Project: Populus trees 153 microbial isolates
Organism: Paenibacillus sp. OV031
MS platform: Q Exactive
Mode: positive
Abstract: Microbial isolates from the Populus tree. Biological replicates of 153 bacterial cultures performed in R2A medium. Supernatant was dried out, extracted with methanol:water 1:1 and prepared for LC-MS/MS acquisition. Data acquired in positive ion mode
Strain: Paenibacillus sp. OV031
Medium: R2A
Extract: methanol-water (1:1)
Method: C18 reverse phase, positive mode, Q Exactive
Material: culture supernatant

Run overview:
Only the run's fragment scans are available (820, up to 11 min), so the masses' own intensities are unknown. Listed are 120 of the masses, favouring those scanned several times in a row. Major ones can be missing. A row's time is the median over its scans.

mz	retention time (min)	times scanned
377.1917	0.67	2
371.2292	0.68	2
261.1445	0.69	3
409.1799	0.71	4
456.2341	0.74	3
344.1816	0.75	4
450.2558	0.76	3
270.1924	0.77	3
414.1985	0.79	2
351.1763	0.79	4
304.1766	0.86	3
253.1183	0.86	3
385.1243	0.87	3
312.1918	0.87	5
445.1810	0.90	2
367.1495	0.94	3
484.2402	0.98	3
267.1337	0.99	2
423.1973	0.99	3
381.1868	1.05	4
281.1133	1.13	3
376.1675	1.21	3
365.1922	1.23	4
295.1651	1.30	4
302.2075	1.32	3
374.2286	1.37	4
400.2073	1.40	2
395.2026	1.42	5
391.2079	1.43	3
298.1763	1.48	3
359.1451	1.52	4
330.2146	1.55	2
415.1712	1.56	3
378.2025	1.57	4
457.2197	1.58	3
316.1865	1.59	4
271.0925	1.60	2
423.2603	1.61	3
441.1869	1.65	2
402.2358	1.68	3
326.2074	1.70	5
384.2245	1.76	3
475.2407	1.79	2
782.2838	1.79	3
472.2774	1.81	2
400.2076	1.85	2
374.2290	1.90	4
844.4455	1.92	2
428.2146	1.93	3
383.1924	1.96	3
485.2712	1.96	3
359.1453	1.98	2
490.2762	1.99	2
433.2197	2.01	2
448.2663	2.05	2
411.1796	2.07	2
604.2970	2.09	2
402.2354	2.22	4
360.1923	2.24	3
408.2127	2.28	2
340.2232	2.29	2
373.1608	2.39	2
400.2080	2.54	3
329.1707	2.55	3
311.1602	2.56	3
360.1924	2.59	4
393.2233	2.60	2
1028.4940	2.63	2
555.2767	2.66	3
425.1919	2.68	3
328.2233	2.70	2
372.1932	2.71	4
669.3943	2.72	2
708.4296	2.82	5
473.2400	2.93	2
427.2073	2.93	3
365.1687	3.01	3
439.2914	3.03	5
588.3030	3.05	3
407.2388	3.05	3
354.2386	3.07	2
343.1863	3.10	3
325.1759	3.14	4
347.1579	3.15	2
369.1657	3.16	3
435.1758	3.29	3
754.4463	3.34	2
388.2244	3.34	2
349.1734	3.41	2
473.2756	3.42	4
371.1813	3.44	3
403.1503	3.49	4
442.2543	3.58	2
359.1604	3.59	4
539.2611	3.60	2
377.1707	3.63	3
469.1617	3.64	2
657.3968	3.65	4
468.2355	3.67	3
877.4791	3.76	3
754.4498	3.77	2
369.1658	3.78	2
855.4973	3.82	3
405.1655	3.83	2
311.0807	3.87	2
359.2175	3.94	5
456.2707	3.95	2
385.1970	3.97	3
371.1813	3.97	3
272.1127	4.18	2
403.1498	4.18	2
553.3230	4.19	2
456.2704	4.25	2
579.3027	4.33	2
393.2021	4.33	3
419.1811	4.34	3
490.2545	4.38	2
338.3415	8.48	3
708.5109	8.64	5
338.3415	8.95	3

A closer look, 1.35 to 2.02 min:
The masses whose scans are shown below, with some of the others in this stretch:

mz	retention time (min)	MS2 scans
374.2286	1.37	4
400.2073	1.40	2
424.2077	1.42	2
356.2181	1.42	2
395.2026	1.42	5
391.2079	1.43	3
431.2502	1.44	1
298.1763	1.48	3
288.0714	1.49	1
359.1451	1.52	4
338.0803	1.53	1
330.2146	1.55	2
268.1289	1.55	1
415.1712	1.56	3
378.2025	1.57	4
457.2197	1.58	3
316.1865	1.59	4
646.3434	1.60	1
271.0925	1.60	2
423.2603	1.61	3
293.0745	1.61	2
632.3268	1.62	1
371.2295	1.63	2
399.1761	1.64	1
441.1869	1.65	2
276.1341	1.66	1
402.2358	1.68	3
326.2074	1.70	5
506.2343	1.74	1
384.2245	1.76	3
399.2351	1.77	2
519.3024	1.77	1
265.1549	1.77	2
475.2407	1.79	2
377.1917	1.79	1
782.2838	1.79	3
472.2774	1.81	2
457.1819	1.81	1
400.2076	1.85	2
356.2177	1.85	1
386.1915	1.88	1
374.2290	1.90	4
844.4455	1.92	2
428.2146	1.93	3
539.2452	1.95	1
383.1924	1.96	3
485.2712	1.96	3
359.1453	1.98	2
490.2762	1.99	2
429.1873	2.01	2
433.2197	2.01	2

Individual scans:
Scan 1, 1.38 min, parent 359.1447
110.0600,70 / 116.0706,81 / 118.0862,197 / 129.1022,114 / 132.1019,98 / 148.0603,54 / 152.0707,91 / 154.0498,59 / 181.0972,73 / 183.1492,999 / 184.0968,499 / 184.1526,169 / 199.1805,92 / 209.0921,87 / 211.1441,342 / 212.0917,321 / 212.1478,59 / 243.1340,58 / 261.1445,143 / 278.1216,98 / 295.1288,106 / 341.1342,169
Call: C15H23N2O8+; most likely C15H22N2O8 as [M+H]+. No structure assigned. Estimated probability 0.92. Likely class: Carboxylic acids and derivatives.
Peaks: 110.0600 C6H8NO+ | 116.0706 C5H10NO2+ | 118.0862 C5H12NO2+ | 132.1019 C6H14NO2+ | 148.0603 C5H10NO4+ | 152.0707 C8H10NO2+ | 154.0498 C7H8NO3+ | 181.0972 C9H13N2O2+ | 183.1492 C10H19N2O+ | 184.0968 C9H14NO3+ | 209.0921 C10H13N2O3+ | 211.1441 C11H19N2O2+ | 212.0917 C10H14NO4+ | 243.1340 C11H19N2O4+ | 261.1445 C11H21N2O5+ (loss of C4H2O3) | 295.1288 C14H19N2O5+ (loss of CH2O2 + H2O) | 341.1342 C15H21N2O7+ (loss of H2O)

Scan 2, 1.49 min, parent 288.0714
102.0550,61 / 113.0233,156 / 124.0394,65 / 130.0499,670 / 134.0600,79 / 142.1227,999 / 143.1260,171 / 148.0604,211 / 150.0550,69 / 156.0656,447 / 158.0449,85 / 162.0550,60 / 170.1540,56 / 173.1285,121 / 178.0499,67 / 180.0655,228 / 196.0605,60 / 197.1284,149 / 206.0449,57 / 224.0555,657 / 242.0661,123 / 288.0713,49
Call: C11H14NO8+; most likely C11H13NO8 as [M+H]+. No structure assigned. Estimated probability 0.84.
Peaks: 102.0550 C4H8NO2+ | 113.0233 C5H5O3+ | 124.0394 C6H6NO2+ | 130.0499 C5H8NO3+ | 134.0600 C8H8NO+ | 148.0604 C5H10NO4+ | 150.0550 C8H8NO2+ | 156.0656 C7H10NO3+ | 158.0449 C6H8NO4+ | 162.0550 C9H8NO2+ | 178.0499 C9H8NO3+ | 180.0655 C9H10NO3+ | 196.0605 C9H10NO4+ (loss of C2H4O4) | 206.0449 C10H8NO4+ | 224.0555 C10H10NO5+ (loss of CH2O2 + H2O) | 242.0661 C10H12NO6+ (loss of CH2O2) | 288.0713 C11H14NO8+ (precursor)

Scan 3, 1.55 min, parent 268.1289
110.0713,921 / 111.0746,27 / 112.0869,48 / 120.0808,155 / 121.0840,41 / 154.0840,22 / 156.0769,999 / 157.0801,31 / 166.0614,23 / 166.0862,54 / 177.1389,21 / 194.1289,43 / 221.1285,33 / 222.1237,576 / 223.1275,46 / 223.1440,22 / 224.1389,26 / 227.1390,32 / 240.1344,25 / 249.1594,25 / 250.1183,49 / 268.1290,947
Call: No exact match. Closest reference: a known compound, CCCCC(=O)NC(Cc1c[nH]cn1)C(=O)O ([M+H]+ 240.1343), shifted by +27.9949 (+CO). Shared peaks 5, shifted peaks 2. Formula C12H17N3O4, [M+H]+. Treat the relationship as a lead only.
Peaks: 110.0713 C5H8N3+ | 112.0869 C5H10N3+ | 156.0769 C6H10N3O2+ | 166.0614 C7H8N3O2+ | 194.1289 C10H16N3O+ (loss of C2H2O3) | 222.1237 C11H16N3O2+ (loss of CH2O2) | 240.1344 C11H18N3O3+ (loss of CO) | 250.1183 C12H16N3O3+ (loss of H2O) | 268.1290 C12H18N3O4+ (precursor)

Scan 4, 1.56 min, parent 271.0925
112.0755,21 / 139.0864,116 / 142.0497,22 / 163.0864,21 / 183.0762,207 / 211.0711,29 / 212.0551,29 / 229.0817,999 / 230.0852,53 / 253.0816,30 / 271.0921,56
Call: The ion is C11H15N2O6+. Estimated probability 1.00.
Peaks: 139.0864 C7H11N2O+ | 183.0762 C8H11N2O3+ (loss of C3H4O3) | 229.0817 C9H13N2O5+ (loss of C2H2O) | 271.0921 C11H15N2O6+ (precursor)

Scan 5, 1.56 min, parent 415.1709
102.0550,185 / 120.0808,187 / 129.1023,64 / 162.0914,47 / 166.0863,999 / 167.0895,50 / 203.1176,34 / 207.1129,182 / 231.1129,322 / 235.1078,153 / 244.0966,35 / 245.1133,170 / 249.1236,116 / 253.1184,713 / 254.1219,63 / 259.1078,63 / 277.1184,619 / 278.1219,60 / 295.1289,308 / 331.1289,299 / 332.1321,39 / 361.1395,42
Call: C18H27N2O9+; most likely C18H26N2O9 as [M+H]+. No structure assigned. Estimated probability 0.98.
Peaks: 102.0550 C4H8NO2+ | 162.0914 C10H12NO+ | 166.0863 C9H12NO2+ | 207.1129 C11H15N2O2+ | 231.1129 C13H15N2O2+ | 235.1078 C12H15N2O3+ | 245.1133 C10H17N2O5+ | 249.1236 C13H17N2O3+ | 253.1184 C12H17N2O4+ | 277.1184 C14H17N2O4+ | 295.1289 C14H19N2O5+ | 331.1289 C17H19N2O5+ | 361.1395 C18H21N2O6+ (loss of 3 H2O)

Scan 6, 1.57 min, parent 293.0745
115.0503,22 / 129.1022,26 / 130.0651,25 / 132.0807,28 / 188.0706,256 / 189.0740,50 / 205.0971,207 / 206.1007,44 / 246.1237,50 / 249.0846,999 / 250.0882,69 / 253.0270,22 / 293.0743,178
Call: C11H14N2NaO6+; most likely C11H14N2O6 as [M+Na]+. No structure assigned. Estimated probability 0.90. Likely class: Carboxylic acids and derivatives.
Peaks: 249.0846 C10H14N2NaO4+ (loss of CO2) | 293.0743 C11H14N2NaO6+ (precursor)

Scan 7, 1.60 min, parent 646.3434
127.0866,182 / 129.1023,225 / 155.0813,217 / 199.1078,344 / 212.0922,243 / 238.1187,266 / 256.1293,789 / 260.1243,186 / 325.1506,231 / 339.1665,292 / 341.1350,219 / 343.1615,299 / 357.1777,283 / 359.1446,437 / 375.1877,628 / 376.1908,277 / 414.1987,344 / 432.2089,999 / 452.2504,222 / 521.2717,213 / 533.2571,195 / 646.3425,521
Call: C27H48N7O11+; most likely C27H47N7O11 as [M+H]+. No structure assigned. Estimated probability 0.70.
Peaks: 127.0866 C6H11N2O+ | 155.0813 C7H11N2O2+ | 199.1078 C9H15N2O3+ | 212.0922 C10H14NO4+ | 238.1187 C11H16N3O3+ | 256.1293 C11H18N3O4+ | 260.1243 C10H18N3O5+ | 357.1777 C15H25N4O6+ | 359.1446 C15H23N2O8+ | 432.2089 C17H30N5O8+ | 533.2571 C21H37N6O10+ | 646.3425 C27H48N7O11+ (precursor)

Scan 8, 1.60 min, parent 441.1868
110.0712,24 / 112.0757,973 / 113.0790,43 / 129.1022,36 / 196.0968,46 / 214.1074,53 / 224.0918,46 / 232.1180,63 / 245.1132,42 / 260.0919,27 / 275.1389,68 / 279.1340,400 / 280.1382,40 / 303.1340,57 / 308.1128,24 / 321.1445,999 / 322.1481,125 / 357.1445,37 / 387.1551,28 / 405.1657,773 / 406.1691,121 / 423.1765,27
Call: C20H29N2O9+; most likely C20H28N2O9 as [M+H]+. No structure assigned. Estimated probability 0.97. Likely class: Carboxylic acids and derivatives.
Peaks: 112.0757 C6H10NO+ | 196.0968 C10H14NO3+ | 214.1074 C10H16NO4+ | 224.0918 C11H14NO4+ | 232.1180 C10H18NO5+ | 245.1132 C10H17N2O5+ | 275.1389 C15H19N2O3+ | 279.1340 C14H19N2O4+ | 303.1340 C16H19N2O4+ | 321.1445 C16H21N2O5+ | 405.1657 C20H25N2O7+ (loss of 2 H2O)

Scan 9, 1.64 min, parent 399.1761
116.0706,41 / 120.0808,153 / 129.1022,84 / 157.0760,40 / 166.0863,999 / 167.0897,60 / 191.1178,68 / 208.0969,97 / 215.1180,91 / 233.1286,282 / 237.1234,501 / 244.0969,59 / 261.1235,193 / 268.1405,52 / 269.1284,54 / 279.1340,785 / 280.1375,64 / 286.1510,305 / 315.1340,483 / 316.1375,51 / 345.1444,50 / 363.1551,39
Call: C18H27N2O8+; most likely C18H26N2O8 as [M+H]+. No structure assigned. Estimated probability 0.99.
Peaks: 116.0706 C5H10NO2+ | 166.0863 C9H12NO2+ | 191.1178 C11H15N2O+ | 208.0969 C11H14NO3+ | 215.1180 C13H15N2O+ | 233.1286 C13H17N2O2+ | 237.1234 C12H17N2O3+ | 261.1235 C14H17N2O3+ | 269.1284 C16H17N2O2+ | 279.1340 C14H19N2O4+ | 315.1340 C17H19N2O4+ | 345.1444 C18H21N2O5+ (loss of 3 H2O)

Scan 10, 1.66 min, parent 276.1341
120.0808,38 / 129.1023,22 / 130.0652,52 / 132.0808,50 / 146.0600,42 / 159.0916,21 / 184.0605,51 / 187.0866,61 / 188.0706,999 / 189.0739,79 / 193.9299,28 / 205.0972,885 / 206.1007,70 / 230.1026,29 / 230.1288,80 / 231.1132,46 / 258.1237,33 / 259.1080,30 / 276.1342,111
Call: [M+H]+ of C14H17N3O3; probably Alanyl-tryptophan, CC(N)C(=O)NC(Cc1c[nH]c2ccccc12)C(=O)O or a near isomer. Estimated probability 0.73.
Peaks: 130.0652 C9H8N+ | 132.0808 C9H10N+ | 146.0600 C9H8NO+ | 187.0866 C11H11N2O+ (loss of C3H7NO2) | 188.0706 C11H10NO2+ (loss of C3H8N2O) | 205.0972 C11H13N2O2+ (loss of C3H5NO) | 230.1288 C13H16N3O+ (loss of CH2O2) | 231.1132 C13H15N2O2+ (loss of CH3NO) | 276.1342 C14H18N3O3+ (precursor)

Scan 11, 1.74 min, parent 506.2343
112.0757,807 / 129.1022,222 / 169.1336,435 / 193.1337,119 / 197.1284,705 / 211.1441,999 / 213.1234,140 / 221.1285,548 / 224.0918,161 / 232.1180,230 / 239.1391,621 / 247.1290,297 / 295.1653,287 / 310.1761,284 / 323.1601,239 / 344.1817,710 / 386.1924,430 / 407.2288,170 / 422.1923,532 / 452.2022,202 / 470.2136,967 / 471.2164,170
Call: C21H36N3O11+; most likely C21H35N3O11 as [M+H]+. No structure assigned. Estimated probability 0.90.
Peaks: 112.0757 C6H10NO+ | 169.1336 C9H17N2O+ | 193.1337 C11H17N2O+ | 197.1284 C10H17N2O2+ | 211.1441 C11H19N2O2+ | 213.1234 C10H17N2O3+ | 221.1285 C12H17N2O2+ | 224.0918 C11H14NO4+ | 232.1180 C10H18NO5+ | 239.1391 C12H19N2O3+ | 247.1290 C10H19N2O5+ | 295.1653 C15H23N2O4+ | 310.1761 C15H24N3O4+ | 323.1601 C16H23N2O5+ | 344.1817 C15H26N3O6+ | 386.1924 C17H28N3O7+ | 407.2288 C19H35O9+ (loss of C2HN3O2) | 422.1923 C20H28N3O7+ | 452.2022 C21H30N3O8+ (loss of 3 H2O) | 470.2136 C21H32N3O9+ (loss of 2 H2O)

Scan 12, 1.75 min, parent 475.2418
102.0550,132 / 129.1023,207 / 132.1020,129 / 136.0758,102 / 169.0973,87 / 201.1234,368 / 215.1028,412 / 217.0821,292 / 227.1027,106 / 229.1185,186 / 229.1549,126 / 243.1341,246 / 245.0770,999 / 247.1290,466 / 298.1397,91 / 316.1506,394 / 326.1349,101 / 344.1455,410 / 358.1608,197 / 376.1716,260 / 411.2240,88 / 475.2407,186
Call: C20H35N4O9+; most likely C20H34N4O9 as [M+H]+. No structure assigned. Estimated probability 0.98. Likely class: Polypeptides.
Peaks: 102.0550 C4H8NO2+ | 132.1020 C6H14NO2+ | 136.0758 C8H10NO+ | 169.0973 C8H13N2O2+ | 201.1234 C9H17N2O3+ | 215.1028 C9H15N2O4+ | 217.0821 C8H13N2O5+ | 227.1027 C10H15N2O4+ | 229.1185 C10H17N2O4+ | 229.1549 C11H21N2O3+ | 243.1341 C11H19N2O4+ | 245.0770 C9H13N2O6+ | 247.1290 C10H19N2O5+ | 298.1397 C13H20N3O5+ | 316.1506 C13H22N3O6+ | 326.1349 C14H20N3O6+ | 344.1455 C14H22N3O7+ | 358.1608 C15H24N3O7+ | 376.1716 C15H26N3O8+ (loss of C5H9NO) | 411.2240 C19H31N4O6+ (loss of CH2O2 + H2O) | 475.2407 C20H35N4O9+ (precursor)

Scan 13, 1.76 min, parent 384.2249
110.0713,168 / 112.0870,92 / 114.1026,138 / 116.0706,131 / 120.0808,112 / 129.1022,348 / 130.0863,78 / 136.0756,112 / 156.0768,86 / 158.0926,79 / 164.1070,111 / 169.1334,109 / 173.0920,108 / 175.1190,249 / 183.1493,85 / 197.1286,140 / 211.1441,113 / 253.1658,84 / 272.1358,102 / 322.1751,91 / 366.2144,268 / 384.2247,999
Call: Ion formula probably C17H30N5O5+. Another ion of the same compound would help confirm this. Estimated probability 0.61.
Peaks: 110.0713 C5H8N3+ | 112.0870 C5H10N3+ | 114.1026 C5H12N3+ | 116.0706 C5H10NO2+ | 130.0863 C6H12NO2+ | 136.0756 C8H10NO+ | 156.0768 C6H10N3O2+ | 158.0926 C6H12N3O2+ | 164.1070 C10H14NO+ | 169.1334 C9H17N2O+ | 173.0920 C7H13N2O3+ | 175.1190 C6H15N4O2+ | 183.1493 C10H19N2O+ | 197.1286 C10H17N2O2+ | 211.1441 C11H19N2O2+ | 253.1658 C12H21N4O2+ | 272.1358 C10H18N5O4+ | 322.1751 C16H24N3O4+ (loss of CH6N2O) | 366.2144 C17H28N5O4+ (loss of H2O) | 384.2247 C17H30N5O5+ (precursor)

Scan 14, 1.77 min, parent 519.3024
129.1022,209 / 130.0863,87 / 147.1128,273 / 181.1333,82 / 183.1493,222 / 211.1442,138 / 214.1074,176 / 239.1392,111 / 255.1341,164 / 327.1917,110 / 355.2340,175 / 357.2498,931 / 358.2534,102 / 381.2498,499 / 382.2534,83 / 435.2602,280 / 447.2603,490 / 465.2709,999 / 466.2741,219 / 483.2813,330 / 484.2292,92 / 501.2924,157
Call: C23H43N4O9+; most likely C23H42N4O9 as [M+H]+. No structure assigned. Estimated probability 0.91.
Peaks: 130.0863 C6H12NO2+ | 147.1128 C6H15N2O2+ | 181.1333 C10H17N2O+ | 183.1493 C10H19N2O+ | 211.1442 C11H19N2O2+ | 214.1074 C10H16NO4+ | 239.1392 C12H19N2O3+ | 255.1341 C12H19N2O4+ | 327.1917 C16H27N2O5+ | 357.2498 C17H33N4O4+ | 465.2709 C23H37N4O6+ (loss of 3 H2O) | 483.2813 C23H39N4O7+ (loss of 2 H2O) | 501.2924 C23H41N4O8+ (loss of H2O)

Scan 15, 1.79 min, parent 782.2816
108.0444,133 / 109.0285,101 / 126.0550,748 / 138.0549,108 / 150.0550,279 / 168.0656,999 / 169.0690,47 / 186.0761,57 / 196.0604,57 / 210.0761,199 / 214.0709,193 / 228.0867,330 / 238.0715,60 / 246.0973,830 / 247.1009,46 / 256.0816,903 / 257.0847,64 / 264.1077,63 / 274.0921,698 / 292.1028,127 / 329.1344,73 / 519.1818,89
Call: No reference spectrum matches. No formula scored well. Low-mass fragments fit 168.0656 C8H10NO3+, 138.0549 C7H8NO2+, 126.0550 C6H8NO2+, 109.0285 C6H5O2+, 108.0444 C6H6NO+.

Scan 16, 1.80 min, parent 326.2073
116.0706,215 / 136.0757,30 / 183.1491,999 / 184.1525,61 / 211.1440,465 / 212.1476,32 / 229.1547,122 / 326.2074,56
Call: C16H28N3O4+; most likely C16H27N3O4 as [M+H]+. No structure assigned. Estimated probability 0.99.
Peaks: 116.0706 C5H10NO2+ | 183.1491 C10H19N2O+ | 211.1440 C11H19N2O2+ | 229.1547 C11H21N2O3+ (loss of C5H7NO) | 326.2074 C16H28N3O4+ (precursor)
Ranked candidates for C16H27N3O4 [M+H]+: 47% Pro-Ile-Pro, CCC(C)C(NC(=O)C1CCCN1)C(=O)N1CCCC1C(=O)O | 14% Pro-Leu-Pro, CC(C)CC(NC(=O)C1CCCN1)C(=O)N1CCCC1C(=O)O | 39% something else

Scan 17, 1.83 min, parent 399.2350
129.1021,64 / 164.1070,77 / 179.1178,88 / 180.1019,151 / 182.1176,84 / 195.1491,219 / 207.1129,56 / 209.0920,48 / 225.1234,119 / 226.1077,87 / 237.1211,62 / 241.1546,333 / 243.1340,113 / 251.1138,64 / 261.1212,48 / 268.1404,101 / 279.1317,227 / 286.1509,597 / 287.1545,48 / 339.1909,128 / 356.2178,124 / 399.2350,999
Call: Ion formula probably C17H31N6O5+. Estimated probability 0.64.
Peaks: 164.1070 C10H14NO+ | 179.1178 C10H15N2O+ | 180.1019 C10H14NO2+ | 182.1176 C10H16NO2+ | 195.1491 C11H19N2O+ | 207.1129 C11H15N2O2+ | 209.0920 C10H13N2O3+ | 225.1234 C11H17N2O3+ | 226.1077 C11H16NO4+ | 241.1546 C12H21N2O3+ | 243.1340 C11H19N2O4+ | 251.1138 C11H15N4O3+ | 268.1404 C11H18N5O3+ | 286.1509 C11H20N5O4+ | 399.2350 C17H31N6O5+ (precursor)

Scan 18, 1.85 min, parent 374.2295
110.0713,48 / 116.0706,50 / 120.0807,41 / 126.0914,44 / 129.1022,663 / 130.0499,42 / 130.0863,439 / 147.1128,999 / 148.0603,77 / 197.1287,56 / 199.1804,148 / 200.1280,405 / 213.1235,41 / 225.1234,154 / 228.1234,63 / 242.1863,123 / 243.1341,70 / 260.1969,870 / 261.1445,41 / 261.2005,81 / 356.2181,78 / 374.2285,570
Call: C17H32N3O6+; most likely C17H31N3O6 as [M+H]+. No structure assigned. Estimated probability 0.97.
Peaks: 110.0713 C5H8N3+ | 116.0706 C5H10NO2+ | 126.0914 C7H12NO+ | 130.0499 C5H8NO3+ | 130.0863 C6H12NO2+ | 147.1128 C6H15N2O2+ | 148.0603 C5H10NO4+ | 197.1287 C10H17N2O2+ | 199.1804 C11H23N2O+ | 200.1280 C10H18NO3+ | 213.1235 C10H17N2O3+ | 225.1234 C11H17N2O3+ | 228.1234 C11H18NO4+ | 242.1863 C12H24N3O2+ | 243.1341 C11H19N2O4+ | 260.1969 C12H26N3O3+ | 261.1445 C11H21N2O5+ | 356.2181 C17H30N3O5+ (loss of H2O) | 374.2285 C17H32N3O6+ (precursor)

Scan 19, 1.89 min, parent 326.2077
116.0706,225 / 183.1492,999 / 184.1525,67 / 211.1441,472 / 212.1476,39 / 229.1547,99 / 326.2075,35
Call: C16H28N3O4+; most likely C16H27N3O4 as [M+H]+. No structure assigned. Estimated probability 0.99.
Peaks: 116.0706 C5H10NO2+ | 183.1492 C10H19N2O+ | 211.1441 C11H19N2O2+ | 229.1547 C11H21N2O3+ (loss of C5H7NO) | 326.2075 C16H28N3O4+ (precursor)
Ranked candidates for C16H27N3O4 [M+H]+: 47% Pro-Ile-Pro, CCC(C)C(NC(=O)C1CCCN1)C(=O)N1CCCC1C(=O)O | 14% Pro-Leu-Pro, CC(C)CC(NC(=O)C1CCCN1)C(=O)N1CCCC1C(=O)O | 39% something else

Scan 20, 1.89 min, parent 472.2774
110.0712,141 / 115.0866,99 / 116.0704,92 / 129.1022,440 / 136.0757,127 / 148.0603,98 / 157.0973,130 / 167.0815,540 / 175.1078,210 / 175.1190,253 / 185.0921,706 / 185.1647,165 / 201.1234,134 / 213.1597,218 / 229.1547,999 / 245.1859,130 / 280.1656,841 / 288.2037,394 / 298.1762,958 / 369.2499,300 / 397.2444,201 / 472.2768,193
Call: C21H38N5O7+; most likely C21H37N5O7 as [M+H]+. No structure assigned. Estimated probability 0.93.
Peaks: 110.0712 C5H8N3+ | 115.0866 C5H11N2O+ | 116.0704 C5H10NO2+ | 136.0757 C8H10NO+ | 148.0603 C5H10NO4+ | 157.0973 C7H13N2O2+ | 167.0815 C8H11N2O2+ | 175.1078 C7H15N2O3+ | 175.1190 C6H15N4O2+ | 185.0921 C8H13N2O3+ | 185.1647 C10H21N2O+ | 201.1234 C9H17N2O3+ | 213.1597 C11H21N2O2+ | 229.1547 C11H21N2O3+ | 245.1859 C12H25N2O3+ | 280.1656 C14H22N3O3+ | 288.2037 C12H26N5O3+ | 298.1762 C14H24N3O4+ | 369.2499 C18H33N4O4+ | 397.2444 C19H33N4O5+ (loss of C2H5NO2) | 472.2768 C21H38N5O7+ (precursor)

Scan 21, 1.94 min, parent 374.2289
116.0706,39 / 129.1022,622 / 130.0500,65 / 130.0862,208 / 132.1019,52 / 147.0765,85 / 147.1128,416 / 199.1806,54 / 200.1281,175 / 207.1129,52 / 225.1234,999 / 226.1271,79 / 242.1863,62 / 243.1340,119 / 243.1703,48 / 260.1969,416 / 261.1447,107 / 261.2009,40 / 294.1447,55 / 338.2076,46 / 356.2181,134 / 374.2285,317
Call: C17H32N3O6+; most likely C17H31N3O6 as [M+H]+. No structure assigned. Estimated probability 0.99.
Peaks: 130.0500 C5H8NO3+ | 130.0862 C6H12NO2+ | 132.1019 C6H14NO2+ | 147.0765 C5H11N2O3+ | 147.1128 C6H15N2O2+ | 199.1806 C11H23N2O+ | 200.1281 C10H18NO3+ | 225.1234 C11H17N2O3+ | 242.1863 C12H24N3O2+ | 243.1340 C11H19N2O4+ | 243.1703 C12H23N2O3+ | 260.1969 C12H26N3O3+ | 261.1447 C11H21N2O5+ | 294.1447 C14H20N3O4+ | 338.2076 C17H28N3O4+ (loss of 2 H2O) | 356.2181 C17H30N3O5+ (loss of H2O) | 374.2285 C17H32N3O6+ (precursor)

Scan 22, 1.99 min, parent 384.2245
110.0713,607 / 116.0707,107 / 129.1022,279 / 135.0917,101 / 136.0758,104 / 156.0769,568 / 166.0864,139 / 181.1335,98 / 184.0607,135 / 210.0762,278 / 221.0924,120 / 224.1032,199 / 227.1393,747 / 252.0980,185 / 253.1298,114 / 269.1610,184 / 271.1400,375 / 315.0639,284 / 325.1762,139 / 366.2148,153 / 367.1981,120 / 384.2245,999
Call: The ion is C17H30N5O5+. Estimated probability 0.98.
Peaks: 110.0713 C5H8N3+ | 116.0707 C5H10NO2+ | 135.0917 C8H11N2+ | 136.0758 C8H10NO+ | 156.0769 C6H10N3O2+ | 166.0864 C9H12NO2+ | 181.1335 C10H17N2O+ | 184.0607 C8H10NO4+ | 210.0762 C10H12NO4+ | 221.0924 C11H13N2O3+ | 224.1032 C10H14N3O3+ | 227.1393 C11H19N2O3+ | 252.0980 C11H14N3O4+ | 253.1298 C11H17N4O3+ | 269.1610 C12H21N4O3+ | 271.1400 C11H19N4O4+ | 325.1762 C16H25N2O5+ (loss of CH5N3) | 366.2148 C17H28N5O4+ (loss of H2O) | 367.1981 C17H27N4O5+ (loss of NH3) | 384.2245 C17H30N5O5+ (precursor)

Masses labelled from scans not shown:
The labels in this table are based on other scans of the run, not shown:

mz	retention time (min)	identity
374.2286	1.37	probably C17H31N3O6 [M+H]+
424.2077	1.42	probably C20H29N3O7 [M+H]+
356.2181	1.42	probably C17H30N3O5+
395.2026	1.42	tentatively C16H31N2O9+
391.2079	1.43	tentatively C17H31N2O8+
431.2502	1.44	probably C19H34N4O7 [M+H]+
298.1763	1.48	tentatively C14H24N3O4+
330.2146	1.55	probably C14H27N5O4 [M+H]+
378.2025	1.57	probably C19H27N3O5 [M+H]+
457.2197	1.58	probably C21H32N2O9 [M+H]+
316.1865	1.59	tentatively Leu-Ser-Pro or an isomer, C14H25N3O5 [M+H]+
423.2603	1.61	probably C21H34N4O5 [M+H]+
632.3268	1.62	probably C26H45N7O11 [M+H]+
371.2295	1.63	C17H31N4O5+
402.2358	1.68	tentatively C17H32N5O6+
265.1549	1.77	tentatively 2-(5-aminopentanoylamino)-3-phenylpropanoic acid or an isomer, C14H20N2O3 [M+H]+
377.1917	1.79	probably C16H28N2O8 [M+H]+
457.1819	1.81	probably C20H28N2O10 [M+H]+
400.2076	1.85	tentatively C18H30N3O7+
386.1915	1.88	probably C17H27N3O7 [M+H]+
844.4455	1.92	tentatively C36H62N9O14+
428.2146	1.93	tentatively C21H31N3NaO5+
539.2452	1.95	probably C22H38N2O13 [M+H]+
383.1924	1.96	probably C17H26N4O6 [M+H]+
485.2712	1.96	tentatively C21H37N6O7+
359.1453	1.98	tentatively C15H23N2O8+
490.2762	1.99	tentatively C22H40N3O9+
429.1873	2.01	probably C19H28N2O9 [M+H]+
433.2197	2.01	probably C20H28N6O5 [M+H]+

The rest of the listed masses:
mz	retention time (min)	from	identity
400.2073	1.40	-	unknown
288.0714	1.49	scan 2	probably C11H13NO8 [M+H]+
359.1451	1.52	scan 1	probably C15H22N2O8 [M+H]+
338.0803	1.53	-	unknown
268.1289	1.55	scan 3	probably C12H17N3O4 [M+H]+
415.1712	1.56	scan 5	probably C18H26N2O9 [M+H]+
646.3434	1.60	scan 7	probably C27H47N7O11 [M+H]+
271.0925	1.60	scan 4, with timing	probably [M+H]+ of the molecule that gives 293.0745 (C11H14N2O6)
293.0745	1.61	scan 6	probably C11H14N2O6 [M+Na]+
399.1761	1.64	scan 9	probably C18H26N2O8 [M+H]+
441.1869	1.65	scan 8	probably C20H28N2O9 [M+H]+
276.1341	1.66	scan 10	likely Alanyl-tryptophan or an isomer, C14H17N3O3 [M+H]+
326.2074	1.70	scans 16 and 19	probably C16H27N3O4 [M+H]+
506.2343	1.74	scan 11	probably C21H35N3O11 [M+H]+
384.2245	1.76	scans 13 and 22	tentatively C17H30N5O5+
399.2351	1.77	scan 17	tentatively C17H31N6O5+
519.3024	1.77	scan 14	probably C23H42N4O9 [M+H]+
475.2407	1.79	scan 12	probably C20H34N4O9 [M+H]+
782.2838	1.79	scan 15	unknown
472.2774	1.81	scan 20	probably C21H37N5O7 [M+H]+
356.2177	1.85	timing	probably [M+H-H2O]+ of the molecule that gives 374.2290 (C17H31N3O6)
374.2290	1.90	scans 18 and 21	probably C17H31N3O6 [M+H]+

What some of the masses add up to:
- At 1.61 min, 2 masses probably come from one molecule, C11H14N2O6: 293.0745 [M+Na]+ and 271.0925 [M+H]+.
- At 1.90 min, 2 masses probably come from one molecule, C17H31N3O6: 374.2290 [M+H]+ and 356.2177 [M+H-H2O]+.